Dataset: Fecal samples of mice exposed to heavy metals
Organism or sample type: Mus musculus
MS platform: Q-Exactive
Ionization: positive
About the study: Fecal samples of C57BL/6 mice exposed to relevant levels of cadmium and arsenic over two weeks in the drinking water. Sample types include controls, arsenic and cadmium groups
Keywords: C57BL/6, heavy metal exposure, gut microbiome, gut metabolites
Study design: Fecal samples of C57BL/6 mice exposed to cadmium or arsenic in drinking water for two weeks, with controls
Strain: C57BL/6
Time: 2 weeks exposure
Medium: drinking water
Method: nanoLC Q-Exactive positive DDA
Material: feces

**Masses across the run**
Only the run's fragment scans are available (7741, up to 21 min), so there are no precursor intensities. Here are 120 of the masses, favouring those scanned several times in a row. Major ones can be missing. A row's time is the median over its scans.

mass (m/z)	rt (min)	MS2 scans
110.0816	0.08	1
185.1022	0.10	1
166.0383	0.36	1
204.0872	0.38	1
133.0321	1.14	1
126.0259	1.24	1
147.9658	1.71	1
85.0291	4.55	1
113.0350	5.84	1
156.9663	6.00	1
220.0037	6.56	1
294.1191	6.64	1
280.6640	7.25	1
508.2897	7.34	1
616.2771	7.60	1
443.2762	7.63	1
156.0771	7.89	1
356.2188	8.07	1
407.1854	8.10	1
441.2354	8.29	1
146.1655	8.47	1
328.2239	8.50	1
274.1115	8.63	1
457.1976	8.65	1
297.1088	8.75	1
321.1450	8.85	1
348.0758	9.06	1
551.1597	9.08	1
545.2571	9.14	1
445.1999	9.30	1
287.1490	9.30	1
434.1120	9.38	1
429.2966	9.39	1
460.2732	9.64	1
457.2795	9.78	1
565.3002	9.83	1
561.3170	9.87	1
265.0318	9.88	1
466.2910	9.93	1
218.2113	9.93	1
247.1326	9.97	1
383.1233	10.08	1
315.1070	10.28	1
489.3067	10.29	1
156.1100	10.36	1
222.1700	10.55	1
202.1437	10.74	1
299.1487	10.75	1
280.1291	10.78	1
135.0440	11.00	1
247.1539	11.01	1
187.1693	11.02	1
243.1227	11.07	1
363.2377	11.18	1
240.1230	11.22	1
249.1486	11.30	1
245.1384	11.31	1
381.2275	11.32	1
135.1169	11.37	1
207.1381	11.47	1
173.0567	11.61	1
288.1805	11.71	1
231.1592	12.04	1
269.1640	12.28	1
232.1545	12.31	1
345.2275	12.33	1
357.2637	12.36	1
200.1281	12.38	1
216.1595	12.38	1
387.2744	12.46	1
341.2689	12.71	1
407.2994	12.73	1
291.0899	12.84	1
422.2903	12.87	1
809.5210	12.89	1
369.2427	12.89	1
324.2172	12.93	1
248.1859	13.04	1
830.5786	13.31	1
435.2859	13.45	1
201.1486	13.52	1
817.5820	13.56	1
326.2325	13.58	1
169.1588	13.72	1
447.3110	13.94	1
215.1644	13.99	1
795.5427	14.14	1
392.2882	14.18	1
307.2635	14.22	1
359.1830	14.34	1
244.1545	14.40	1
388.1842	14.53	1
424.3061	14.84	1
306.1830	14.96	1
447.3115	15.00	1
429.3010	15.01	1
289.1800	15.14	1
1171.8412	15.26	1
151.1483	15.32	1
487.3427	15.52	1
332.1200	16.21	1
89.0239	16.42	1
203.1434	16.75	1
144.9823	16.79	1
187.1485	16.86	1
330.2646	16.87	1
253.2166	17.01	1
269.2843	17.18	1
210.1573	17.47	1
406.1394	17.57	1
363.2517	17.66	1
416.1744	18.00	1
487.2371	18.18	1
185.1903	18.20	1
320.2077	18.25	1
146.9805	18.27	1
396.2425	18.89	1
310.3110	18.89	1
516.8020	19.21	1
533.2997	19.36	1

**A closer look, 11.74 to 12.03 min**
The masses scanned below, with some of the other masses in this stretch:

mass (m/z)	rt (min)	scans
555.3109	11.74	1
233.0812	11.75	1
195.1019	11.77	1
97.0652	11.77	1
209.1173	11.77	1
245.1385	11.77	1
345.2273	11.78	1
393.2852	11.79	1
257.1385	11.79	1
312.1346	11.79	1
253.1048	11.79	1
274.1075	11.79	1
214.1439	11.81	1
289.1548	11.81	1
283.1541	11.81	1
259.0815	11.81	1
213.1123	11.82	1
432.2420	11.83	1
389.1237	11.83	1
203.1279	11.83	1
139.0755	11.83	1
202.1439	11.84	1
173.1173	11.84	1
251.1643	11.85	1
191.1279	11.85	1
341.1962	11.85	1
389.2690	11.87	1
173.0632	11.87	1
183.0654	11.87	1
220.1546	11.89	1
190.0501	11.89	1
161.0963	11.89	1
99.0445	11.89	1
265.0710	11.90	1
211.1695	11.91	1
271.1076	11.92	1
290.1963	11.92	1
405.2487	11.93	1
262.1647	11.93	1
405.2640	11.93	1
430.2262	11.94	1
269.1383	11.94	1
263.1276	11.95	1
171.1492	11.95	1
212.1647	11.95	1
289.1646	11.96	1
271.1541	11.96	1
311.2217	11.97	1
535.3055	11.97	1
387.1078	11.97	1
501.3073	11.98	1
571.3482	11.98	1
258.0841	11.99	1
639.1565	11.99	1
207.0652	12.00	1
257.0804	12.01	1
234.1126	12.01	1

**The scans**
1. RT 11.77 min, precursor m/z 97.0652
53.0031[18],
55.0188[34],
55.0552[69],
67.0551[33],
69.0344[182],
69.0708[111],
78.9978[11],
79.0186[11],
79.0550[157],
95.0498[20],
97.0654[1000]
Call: Fragments: 79.0550 C6H7+, 69.0708 C5H9+, 69.0344 C4H5O+, 55.0552 C4H7+. Ion formula C6H9O+; adduct and structure open. Estimated probability 1.00.

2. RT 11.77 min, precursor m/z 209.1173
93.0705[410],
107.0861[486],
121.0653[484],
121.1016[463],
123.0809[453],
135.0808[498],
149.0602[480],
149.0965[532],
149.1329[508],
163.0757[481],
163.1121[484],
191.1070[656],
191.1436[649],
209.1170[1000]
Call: Ion formula C12H17O3+; adduct and structure open. Estimated probability 1.00.
Chance of each structure for C12H16O3 [M+H]+:
Anisyl butyrate, CCCC(=O)OCc1ccc(OC)cc1 17%
[(2E,4E,6E)-3,7-dimethyl-8-oxoocta-2,4,6-trienyl] acetate, CC(=O)OCC=C(C)C=CC=C(C)C=O 3%
something else 80%

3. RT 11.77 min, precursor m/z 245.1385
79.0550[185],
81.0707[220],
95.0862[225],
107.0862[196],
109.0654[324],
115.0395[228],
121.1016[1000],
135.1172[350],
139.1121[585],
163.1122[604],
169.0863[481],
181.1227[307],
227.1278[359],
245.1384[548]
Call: Ion C12H21O5+, likely [M+H]+ of C12H20O5; structure open. Estimated probability 0.90.
Chance of each structure for C12H20O5 [M+H]+:
Pandangolide 1a, CC1CCCCCC(O)C(=O)C(O)CC(=O)O1 9%
6-[5-(carboxymethyl)oxolan-2-yl]hexanoic acid, O=C(O)CCCCCC1CCC(CC(=O)O)O1 5%
O=C(O)CCCCCCCC1OC(=O)CC1O 3%
something else 83%

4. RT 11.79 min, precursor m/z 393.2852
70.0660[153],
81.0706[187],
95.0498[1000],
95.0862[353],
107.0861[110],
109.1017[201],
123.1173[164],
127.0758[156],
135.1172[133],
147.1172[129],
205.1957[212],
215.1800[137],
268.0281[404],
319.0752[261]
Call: Fragments with one fitting formula: 123.1173 C9H15+, 109.1017 C8H13+, 95.0862 C7H11+, 95.0498 C6H7O+, 81.0706 C6H9+. No formula scored well. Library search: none.

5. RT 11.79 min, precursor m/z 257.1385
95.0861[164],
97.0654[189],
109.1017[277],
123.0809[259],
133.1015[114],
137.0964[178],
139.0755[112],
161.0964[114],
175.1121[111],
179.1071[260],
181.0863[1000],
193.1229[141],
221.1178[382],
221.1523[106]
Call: Fragments: 221.1178 C13H17O3+, 181.0863 C10H13O3+. Ion C13H21O5+, likely [M+H]+ of C13H20O5; structure open. Estimated probability 0.76.

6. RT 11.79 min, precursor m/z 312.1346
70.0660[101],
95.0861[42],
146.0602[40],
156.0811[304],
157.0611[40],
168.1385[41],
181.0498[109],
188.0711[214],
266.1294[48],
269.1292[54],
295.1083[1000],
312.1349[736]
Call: Fragments: 295.1083 C17H15N2O3+, 269.1292 C16H17N2O2+, 266.1294 C16H16N3O+, 188.0711 C11H10NO2+, 156.0811 C11H10N+, 70.0660 C4H8N+. Ion C17H18N3O3+, likely [M+H]+ of C17H17N3O3; structure open. Estimated probability 0.88.

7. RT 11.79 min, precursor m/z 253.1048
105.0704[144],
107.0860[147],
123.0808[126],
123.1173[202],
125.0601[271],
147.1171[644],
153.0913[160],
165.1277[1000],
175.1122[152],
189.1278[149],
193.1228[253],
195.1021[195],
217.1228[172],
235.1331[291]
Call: Ion formula C11H18NaO5+; adduct and structure open. Another ion of the same compound would help confirm this. Estimated probability 0.93.

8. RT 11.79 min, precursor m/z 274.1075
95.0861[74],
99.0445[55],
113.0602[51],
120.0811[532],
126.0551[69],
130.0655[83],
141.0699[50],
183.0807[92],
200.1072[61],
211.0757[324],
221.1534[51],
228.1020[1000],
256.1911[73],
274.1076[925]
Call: Ion C15H16NO4+, likely [M+H]+ of C15H15NO4; structure open. Estimated probability 0.94. Class: Carboxylic acids and derivatives.

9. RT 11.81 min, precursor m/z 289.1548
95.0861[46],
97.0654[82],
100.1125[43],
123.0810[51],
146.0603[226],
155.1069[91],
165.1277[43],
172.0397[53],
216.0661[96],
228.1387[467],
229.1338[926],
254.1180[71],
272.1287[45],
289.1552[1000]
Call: Ion C16H21N2O3+, likely [M+H]+ of C16H20N2O3; structure open. Estimated probability 0.80.

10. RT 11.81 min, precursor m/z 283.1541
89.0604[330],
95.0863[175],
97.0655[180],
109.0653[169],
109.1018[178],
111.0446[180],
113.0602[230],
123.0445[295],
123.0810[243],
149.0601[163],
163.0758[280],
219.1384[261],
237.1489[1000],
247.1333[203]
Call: Ion C15H23O5+, likely [M+H]+ of C15H22O5; structure open. Estimated probability 0.98.
Chance of each structure for C15H22O5 [M+H]+:
CCC1C(=O)OC2OC3(C)CCC4CCCC1C42OO3 8%
artemisinin, CC1CCC2C(C)C(=O)OC3OC4(C)CCC1C32OO4 6%
CC1CCC2C(C)C(=O)OC3OC4CC1C32OC4(C)O 3%
something else 83%

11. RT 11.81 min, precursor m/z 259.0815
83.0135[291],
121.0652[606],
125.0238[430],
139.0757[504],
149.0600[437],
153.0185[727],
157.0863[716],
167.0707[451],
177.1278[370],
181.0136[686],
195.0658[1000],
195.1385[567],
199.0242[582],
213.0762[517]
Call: Ion formula C11H15O7+; adduct and structure open. Estimated probability 0.98.

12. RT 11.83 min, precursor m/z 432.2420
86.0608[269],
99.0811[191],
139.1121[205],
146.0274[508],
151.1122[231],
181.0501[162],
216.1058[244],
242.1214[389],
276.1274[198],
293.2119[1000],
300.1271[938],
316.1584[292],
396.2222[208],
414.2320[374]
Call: Ion C21H38NO6S+, likely [M+H]+ of C21H37NO6S; structure open. Estimated probability 0.94.

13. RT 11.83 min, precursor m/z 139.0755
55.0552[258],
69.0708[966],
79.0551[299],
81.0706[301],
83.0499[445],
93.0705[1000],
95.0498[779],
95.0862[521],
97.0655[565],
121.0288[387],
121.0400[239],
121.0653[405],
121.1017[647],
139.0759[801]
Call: Assigned ions: 93.0705 C7H9+, 69.0708 C5H9+. Ion formula C8H11O2+; adduct and structure open. Estimated probability 1.00.

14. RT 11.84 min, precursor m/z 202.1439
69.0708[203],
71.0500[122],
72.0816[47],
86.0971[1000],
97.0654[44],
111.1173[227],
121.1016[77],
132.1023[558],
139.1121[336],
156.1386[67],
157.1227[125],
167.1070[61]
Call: Ion formula C10H20NO3+; adduct and structure open. Estimated probability 0.96.

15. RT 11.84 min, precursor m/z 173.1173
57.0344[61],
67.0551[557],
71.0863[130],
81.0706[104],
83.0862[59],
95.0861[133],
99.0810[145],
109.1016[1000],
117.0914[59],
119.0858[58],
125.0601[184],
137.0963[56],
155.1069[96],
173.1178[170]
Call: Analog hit: FA 9:2 | [M+H]+ | delta +18.0106 | +H2O. (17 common, 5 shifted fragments) Ion formula C9H17O3+. Reads as water added: a hydrated form, or a less dehydrated ion of the same compound. The scaffold is a hypothesis.

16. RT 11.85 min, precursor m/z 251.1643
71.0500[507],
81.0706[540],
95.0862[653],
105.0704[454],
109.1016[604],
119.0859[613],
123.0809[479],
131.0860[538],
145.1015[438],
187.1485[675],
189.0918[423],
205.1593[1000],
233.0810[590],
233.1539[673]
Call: Ion C15H23O3+, likely [M+H]+ of C15H22O3; structure open. Estimated probability 0.99.

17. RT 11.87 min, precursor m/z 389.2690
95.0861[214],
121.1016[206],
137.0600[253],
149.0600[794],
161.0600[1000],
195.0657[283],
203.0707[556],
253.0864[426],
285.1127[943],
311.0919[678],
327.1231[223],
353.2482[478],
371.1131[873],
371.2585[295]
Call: Assigned product ions: 371.2585 C24H35O3+, 353.2482 C24H33O2+, 203.0707 C12H11O3+, 195.0657 C10H11O4+, 161.0600 C10H9O2+, 149.0600 C9H9O2+. Ion formula C24H37O4+; adduct and structure open. Estimated probability 0.98. Class: Steroids and steroid derivatives.

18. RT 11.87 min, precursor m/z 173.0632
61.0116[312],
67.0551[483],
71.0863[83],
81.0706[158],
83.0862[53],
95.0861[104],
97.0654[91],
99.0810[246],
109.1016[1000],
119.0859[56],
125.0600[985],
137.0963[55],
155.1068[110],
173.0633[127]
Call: Losses from the precursor: CH4S to 125.0600. Assigned ions: 125.0600 C7H9O2+, 109.1016 C8H13+, 67.0551 C5H7+. Ion C8H13O2S+, likely [M+H]+ of C8H12O2S; structure open. Estimated probability 0.87.

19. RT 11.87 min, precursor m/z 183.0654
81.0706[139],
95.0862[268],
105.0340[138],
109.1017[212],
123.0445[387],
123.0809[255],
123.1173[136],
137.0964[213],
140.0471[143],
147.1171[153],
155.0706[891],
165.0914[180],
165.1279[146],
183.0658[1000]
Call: Fragments: 155.0706 C8H11O3+, 123.0445 C7H7O2+. Ion formula C9H11O4+; adduct and structure open. Estimated probability 1.00.

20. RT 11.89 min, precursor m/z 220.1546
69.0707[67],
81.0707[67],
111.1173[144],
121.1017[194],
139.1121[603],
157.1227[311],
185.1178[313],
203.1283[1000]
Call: Ion C10H22NO4+, likely [M+NH4]+ of C10H18O4; structure open. Estimated probability 0.99. Class: Fatty Acyls.

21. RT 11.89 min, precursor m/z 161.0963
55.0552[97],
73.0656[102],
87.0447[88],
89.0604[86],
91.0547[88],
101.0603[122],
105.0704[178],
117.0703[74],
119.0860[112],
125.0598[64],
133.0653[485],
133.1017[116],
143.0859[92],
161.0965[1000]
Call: Assigned product ions: 133.0653 C9H9O+, 105.0704 C8H9+. Ion formula C11H13O+; adduct and structure open. Estimated probability 0.99.
Chance of each structure for C11H14O2 [M+H-H2O]+:
3-(4-ethylphenyl)propanoic Acid, CCc1ccc(CCC(=O)O)cc1 11%
Ethyl 3-phenylpropionate, CCOC(=O)CCc1ccccc1 4%
something else 85%

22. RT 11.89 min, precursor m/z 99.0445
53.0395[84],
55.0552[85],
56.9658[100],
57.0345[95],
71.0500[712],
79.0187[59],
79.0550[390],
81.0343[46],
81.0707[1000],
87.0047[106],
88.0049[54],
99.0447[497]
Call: Losses from the precursor: CO to 71.0500. Fragment formulas: 81.0343 C5H5O+, 71.0500 C4H7O+, 57.0345 C3H5O+, 55.0552 C4H7+, 53.0395 C4H5+. Ion formula probably C5H7O2+.

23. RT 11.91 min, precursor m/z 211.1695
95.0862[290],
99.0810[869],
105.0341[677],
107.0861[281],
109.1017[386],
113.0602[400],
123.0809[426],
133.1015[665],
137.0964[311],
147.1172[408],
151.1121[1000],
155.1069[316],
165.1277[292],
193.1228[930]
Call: Losses from the precursor: C2H6O to 165.1277, C4H8 to 155.1069. Ion C13H23O2+, likely [M+H]+ of C13H22O2; structure open. Estimated probability 0.86.

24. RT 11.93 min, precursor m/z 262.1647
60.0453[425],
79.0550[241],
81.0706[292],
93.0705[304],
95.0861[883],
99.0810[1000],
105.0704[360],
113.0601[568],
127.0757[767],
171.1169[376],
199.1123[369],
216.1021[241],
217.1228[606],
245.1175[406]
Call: Ion formula probably C12H24NO5+. This scan alone may not settle the call. Estimated probability 0.76.

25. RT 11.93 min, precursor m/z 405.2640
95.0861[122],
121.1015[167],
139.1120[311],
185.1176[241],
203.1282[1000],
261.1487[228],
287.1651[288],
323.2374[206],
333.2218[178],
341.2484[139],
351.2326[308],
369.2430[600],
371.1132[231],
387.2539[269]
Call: Losses from the precursor: H2O to 387.2539, 2 H2O to 369.2430, 3 H2O to 351.2326, CH2O2 + H2O to 341.2484. Ion formula C24H37O5+; adduct and structure open. Estimated probability 0.96. Class: Steroids and steroid derivatives. This scan alone may not settle the call.

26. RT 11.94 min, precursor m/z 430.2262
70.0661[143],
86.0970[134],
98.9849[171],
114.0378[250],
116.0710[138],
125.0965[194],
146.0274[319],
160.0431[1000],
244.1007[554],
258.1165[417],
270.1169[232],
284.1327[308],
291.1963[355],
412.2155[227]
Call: Losses from the precursor: H2O to 412.2155. Ion C21H36NO6S+, likely [M+H]+ of C21H35NO6S; structure open. Estimated probability 0.84.

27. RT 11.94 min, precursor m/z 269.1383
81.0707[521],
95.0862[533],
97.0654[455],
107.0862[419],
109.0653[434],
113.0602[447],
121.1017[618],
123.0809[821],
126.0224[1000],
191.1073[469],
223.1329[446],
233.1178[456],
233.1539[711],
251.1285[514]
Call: Losses from the precursor: H2O to 251.1285, 2 H2O to 233.1178, CH2O2 to 223.1329, C6H10O4 to 123.0809. Ion formula C14H21O5+; adduct and structure open. This scan alone may not settle the call. Estimated probability 0.97.

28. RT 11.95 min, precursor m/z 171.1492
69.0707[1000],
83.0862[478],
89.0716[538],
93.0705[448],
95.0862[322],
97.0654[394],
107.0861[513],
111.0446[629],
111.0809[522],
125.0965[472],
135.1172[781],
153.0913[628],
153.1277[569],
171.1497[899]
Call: Ion C9H19N2O+, likely [M+H]+ of C9H18N2O; structure open. This scan alone may not settle the call. Estimated probability 0.92.
Chance of each structure for C9H18N2O [M+H]+:
3-Cyclohexyl-1,1-dimethylurea, CN(C)C(=O)NC1CCCCC1 20%
something else 80%

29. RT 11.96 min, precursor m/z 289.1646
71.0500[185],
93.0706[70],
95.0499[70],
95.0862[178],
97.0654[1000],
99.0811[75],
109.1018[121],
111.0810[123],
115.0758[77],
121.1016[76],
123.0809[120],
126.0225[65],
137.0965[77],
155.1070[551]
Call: Losses from the precursor: C6H12O6 to 109.1018. Fragments: 155.1070 C9H15O2+, 97.0654 C6H9O+, 95.0862 C7H11+, 71.0500 C4H7O+. Ion formula probably C14H25O6+. Estimated probability 0.86.

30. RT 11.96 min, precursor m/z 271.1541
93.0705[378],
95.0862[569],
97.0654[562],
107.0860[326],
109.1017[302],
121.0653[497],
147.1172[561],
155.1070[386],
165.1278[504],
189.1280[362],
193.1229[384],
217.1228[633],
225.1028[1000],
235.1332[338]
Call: Losses from the precursor: 2 H2O to 235.1332, 3 H2O to 217.1228, C6H10O5 to 109.1017. Ion formula probably C14H23O5+. This scan alone may not settle the call. Estimated probability 0.79.

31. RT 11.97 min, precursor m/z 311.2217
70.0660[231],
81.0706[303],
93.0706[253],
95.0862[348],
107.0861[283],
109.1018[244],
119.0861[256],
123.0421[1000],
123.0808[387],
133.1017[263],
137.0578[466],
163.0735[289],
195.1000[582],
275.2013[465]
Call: Losses from the precursor: 2 H2O to 275.2013. Fragments with one fitting formula: 133.1017 C10H13+, 119.0861 C9H11+, 107.0861 C8H11+, 95.0862 C7H11+, 81.0706 C6H9+. No formula scored well. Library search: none.

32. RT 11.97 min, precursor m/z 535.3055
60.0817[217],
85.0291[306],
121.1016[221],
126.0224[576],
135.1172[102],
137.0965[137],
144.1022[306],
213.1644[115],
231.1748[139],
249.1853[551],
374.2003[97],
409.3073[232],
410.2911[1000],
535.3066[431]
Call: Peaks explained: 410.2911 C23H40NO5+, 126.0224 C2H8NO3S+. Ion C25H47N2O8S+, likely [M+H]+ of C25H46N2O8S; structure open. Estimated probability 0.83.
Chance of each structure for C25H46N2O8S [M+H]+:
C[N+](C)(C)CC(CC(=O)[O-])OC(=O)CCCCCCCC=CCCCCCC(=O)NCCS(=O)(=O)O (in silico) 18%
something else 82%

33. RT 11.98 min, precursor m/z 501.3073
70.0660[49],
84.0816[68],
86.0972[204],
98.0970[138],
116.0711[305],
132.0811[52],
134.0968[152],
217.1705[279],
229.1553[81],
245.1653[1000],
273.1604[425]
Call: Fragments with one fitting formula: 134.0968 C9H12N+, 116.0711 C5H10NO2+, 98.0970 C6H12N+, 86.0972 C5H12N+, 84.0816 C5H10N+. Possible markers: 86.0972 (leucine or isoleucine immonium). Tentative formulas, best first: C27H41N4O5+ 0.11. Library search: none.

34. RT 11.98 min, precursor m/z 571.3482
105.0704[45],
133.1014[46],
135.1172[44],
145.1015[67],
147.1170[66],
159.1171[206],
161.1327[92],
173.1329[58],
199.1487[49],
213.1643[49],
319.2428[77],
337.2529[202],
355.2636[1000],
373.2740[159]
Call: Ion C30H51O10+, likely [M+H]+ of C30H50O10; structure open. Some main peaks are unassigned, so the spectrum may be mixed.

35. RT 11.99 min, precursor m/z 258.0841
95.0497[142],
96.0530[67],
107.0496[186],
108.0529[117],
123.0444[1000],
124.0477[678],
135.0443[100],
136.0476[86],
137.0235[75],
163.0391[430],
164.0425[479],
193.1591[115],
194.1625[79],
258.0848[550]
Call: Fragments with one fitting formula: 95.0497 C6H7O+. No formula scored well. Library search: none.

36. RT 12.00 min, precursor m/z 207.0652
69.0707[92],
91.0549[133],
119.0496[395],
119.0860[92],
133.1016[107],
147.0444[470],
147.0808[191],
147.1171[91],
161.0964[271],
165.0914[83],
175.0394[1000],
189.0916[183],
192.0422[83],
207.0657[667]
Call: Losses from the precursor: CH4O to 175.0394, C2H4O2 to 147.0444. Likely Sinapic acid, COc1cc(C=CC(=O)O)cc(OC)c1O (C11H12O5, [M+H-H2O]+). This scan alone may not settle the call. Estimated probability 0.74.
Chance of each structure for C11H12O5 [M+H-H2O]+:
Sinapic acid, COc1cc(C=CC(=O)O)cc(OC)c1O 74%
something else 26%

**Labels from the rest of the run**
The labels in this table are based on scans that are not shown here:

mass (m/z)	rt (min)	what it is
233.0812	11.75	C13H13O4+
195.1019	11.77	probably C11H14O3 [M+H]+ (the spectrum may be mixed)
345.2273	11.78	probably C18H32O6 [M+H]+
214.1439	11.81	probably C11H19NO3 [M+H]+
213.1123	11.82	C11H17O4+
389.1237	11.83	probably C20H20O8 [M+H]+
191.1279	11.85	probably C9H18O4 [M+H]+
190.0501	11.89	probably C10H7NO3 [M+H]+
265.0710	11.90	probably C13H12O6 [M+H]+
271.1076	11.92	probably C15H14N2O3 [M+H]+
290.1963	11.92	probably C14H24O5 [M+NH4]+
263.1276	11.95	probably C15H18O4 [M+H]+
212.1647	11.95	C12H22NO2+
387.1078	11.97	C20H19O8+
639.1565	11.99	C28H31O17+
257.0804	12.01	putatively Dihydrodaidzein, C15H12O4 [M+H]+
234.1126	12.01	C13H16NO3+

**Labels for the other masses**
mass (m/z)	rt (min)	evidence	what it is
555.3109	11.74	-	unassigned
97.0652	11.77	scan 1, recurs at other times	C6H9O+ (perhaps background, or a peak's tail)
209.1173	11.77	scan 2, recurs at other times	C12H17O3+ (perhaps background, or a peak's tail)
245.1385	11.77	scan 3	probably C12H20O5 [M+H]+
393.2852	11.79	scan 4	unassigned
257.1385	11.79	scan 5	probably C13H20O5 [M+H]+
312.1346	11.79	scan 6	probably C17H17N3O3 [M+H]+
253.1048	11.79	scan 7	probably C11H18NaO5+
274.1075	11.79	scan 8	probably C15H15NO4 [M+H]+
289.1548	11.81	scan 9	probably C16H20N2O3 [M+H]+
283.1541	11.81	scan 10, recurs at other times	probably C15H22O5 [M+H]+ (perhaps background, or a peak's tail)
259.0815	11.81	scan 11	C11H15O7+
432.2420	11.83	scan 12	probably C21H37NO6S [M+H]+
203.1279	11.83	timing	probably [M+H]+ of the molecule that gives 220.1546 (C10H18O4)
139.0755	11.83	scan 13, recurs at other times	C8H11O2+ (perhaps background, or a peak's tail)
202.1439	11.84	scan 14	C10H20NO3+
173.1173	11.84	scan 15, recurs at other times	C9H17O3+ (perhaps background, or a peak's tail)
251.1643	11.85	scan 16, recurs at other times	probably C15H22O3 [M+H]+ (perhaps background, or a peak's tail)
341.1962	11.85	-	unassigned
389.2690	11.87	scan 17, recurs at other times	C24H37O4+ (perhaps background, or a peak's tail)
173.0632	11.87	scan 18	probably C8H12O2S [M+H]+
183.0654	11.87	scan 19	C9H11O4+
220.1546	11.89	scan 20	probably C10H18O4 [M+NH4]+
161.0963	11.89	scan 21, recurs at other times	C11H13O+ (perhaps background, or a peak's tail)
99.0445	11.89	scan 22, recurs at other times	tentatively C5H7O2+ (perhaps background, or a peak's tail)
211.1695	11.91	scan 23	probably C13H22O2 [M+H]+
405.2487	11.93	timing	probably [2M+H]+ of the molecule that gives 220.1546 (C10H18O4)
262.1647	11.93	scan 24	tentatively C12H24NO5+
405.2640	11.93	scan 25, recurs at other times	probably C24H37O5+ (perhaps background, or a peak's tail)
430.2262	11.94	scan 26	probably C21H35NO6S [M+H]+
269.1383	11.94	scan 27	probably C14H21O5+
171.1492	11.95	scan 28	probably C9H18N2O [M+H]+
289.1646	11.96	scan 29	tentatively C14H25O6+
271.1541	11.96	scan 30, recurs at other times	tentatively C14H23O5+ (perhaps background, or a peak's tail)
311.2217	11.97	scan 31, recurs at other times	unassigned (perhaps background, or a peak's tail)
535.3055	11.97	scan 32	probably C25H46N2O8S [M+H]+
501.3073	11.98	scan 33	unassigned
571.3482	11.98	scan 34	probably C30H50O10 [M+H]+ (the spectrum may be mixed)
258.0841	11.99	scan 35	unassigned
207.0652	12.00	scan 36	likely Sinapic acid, C11H12O5 [M+H-H2O]+

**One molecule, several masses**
- At 11.89 min, 3 masses probably come from one molecule, C10H18O4: 220.1546 [M+NH4]+, 203.1279 [M+H]+ and 405.2487 [2M+H]+.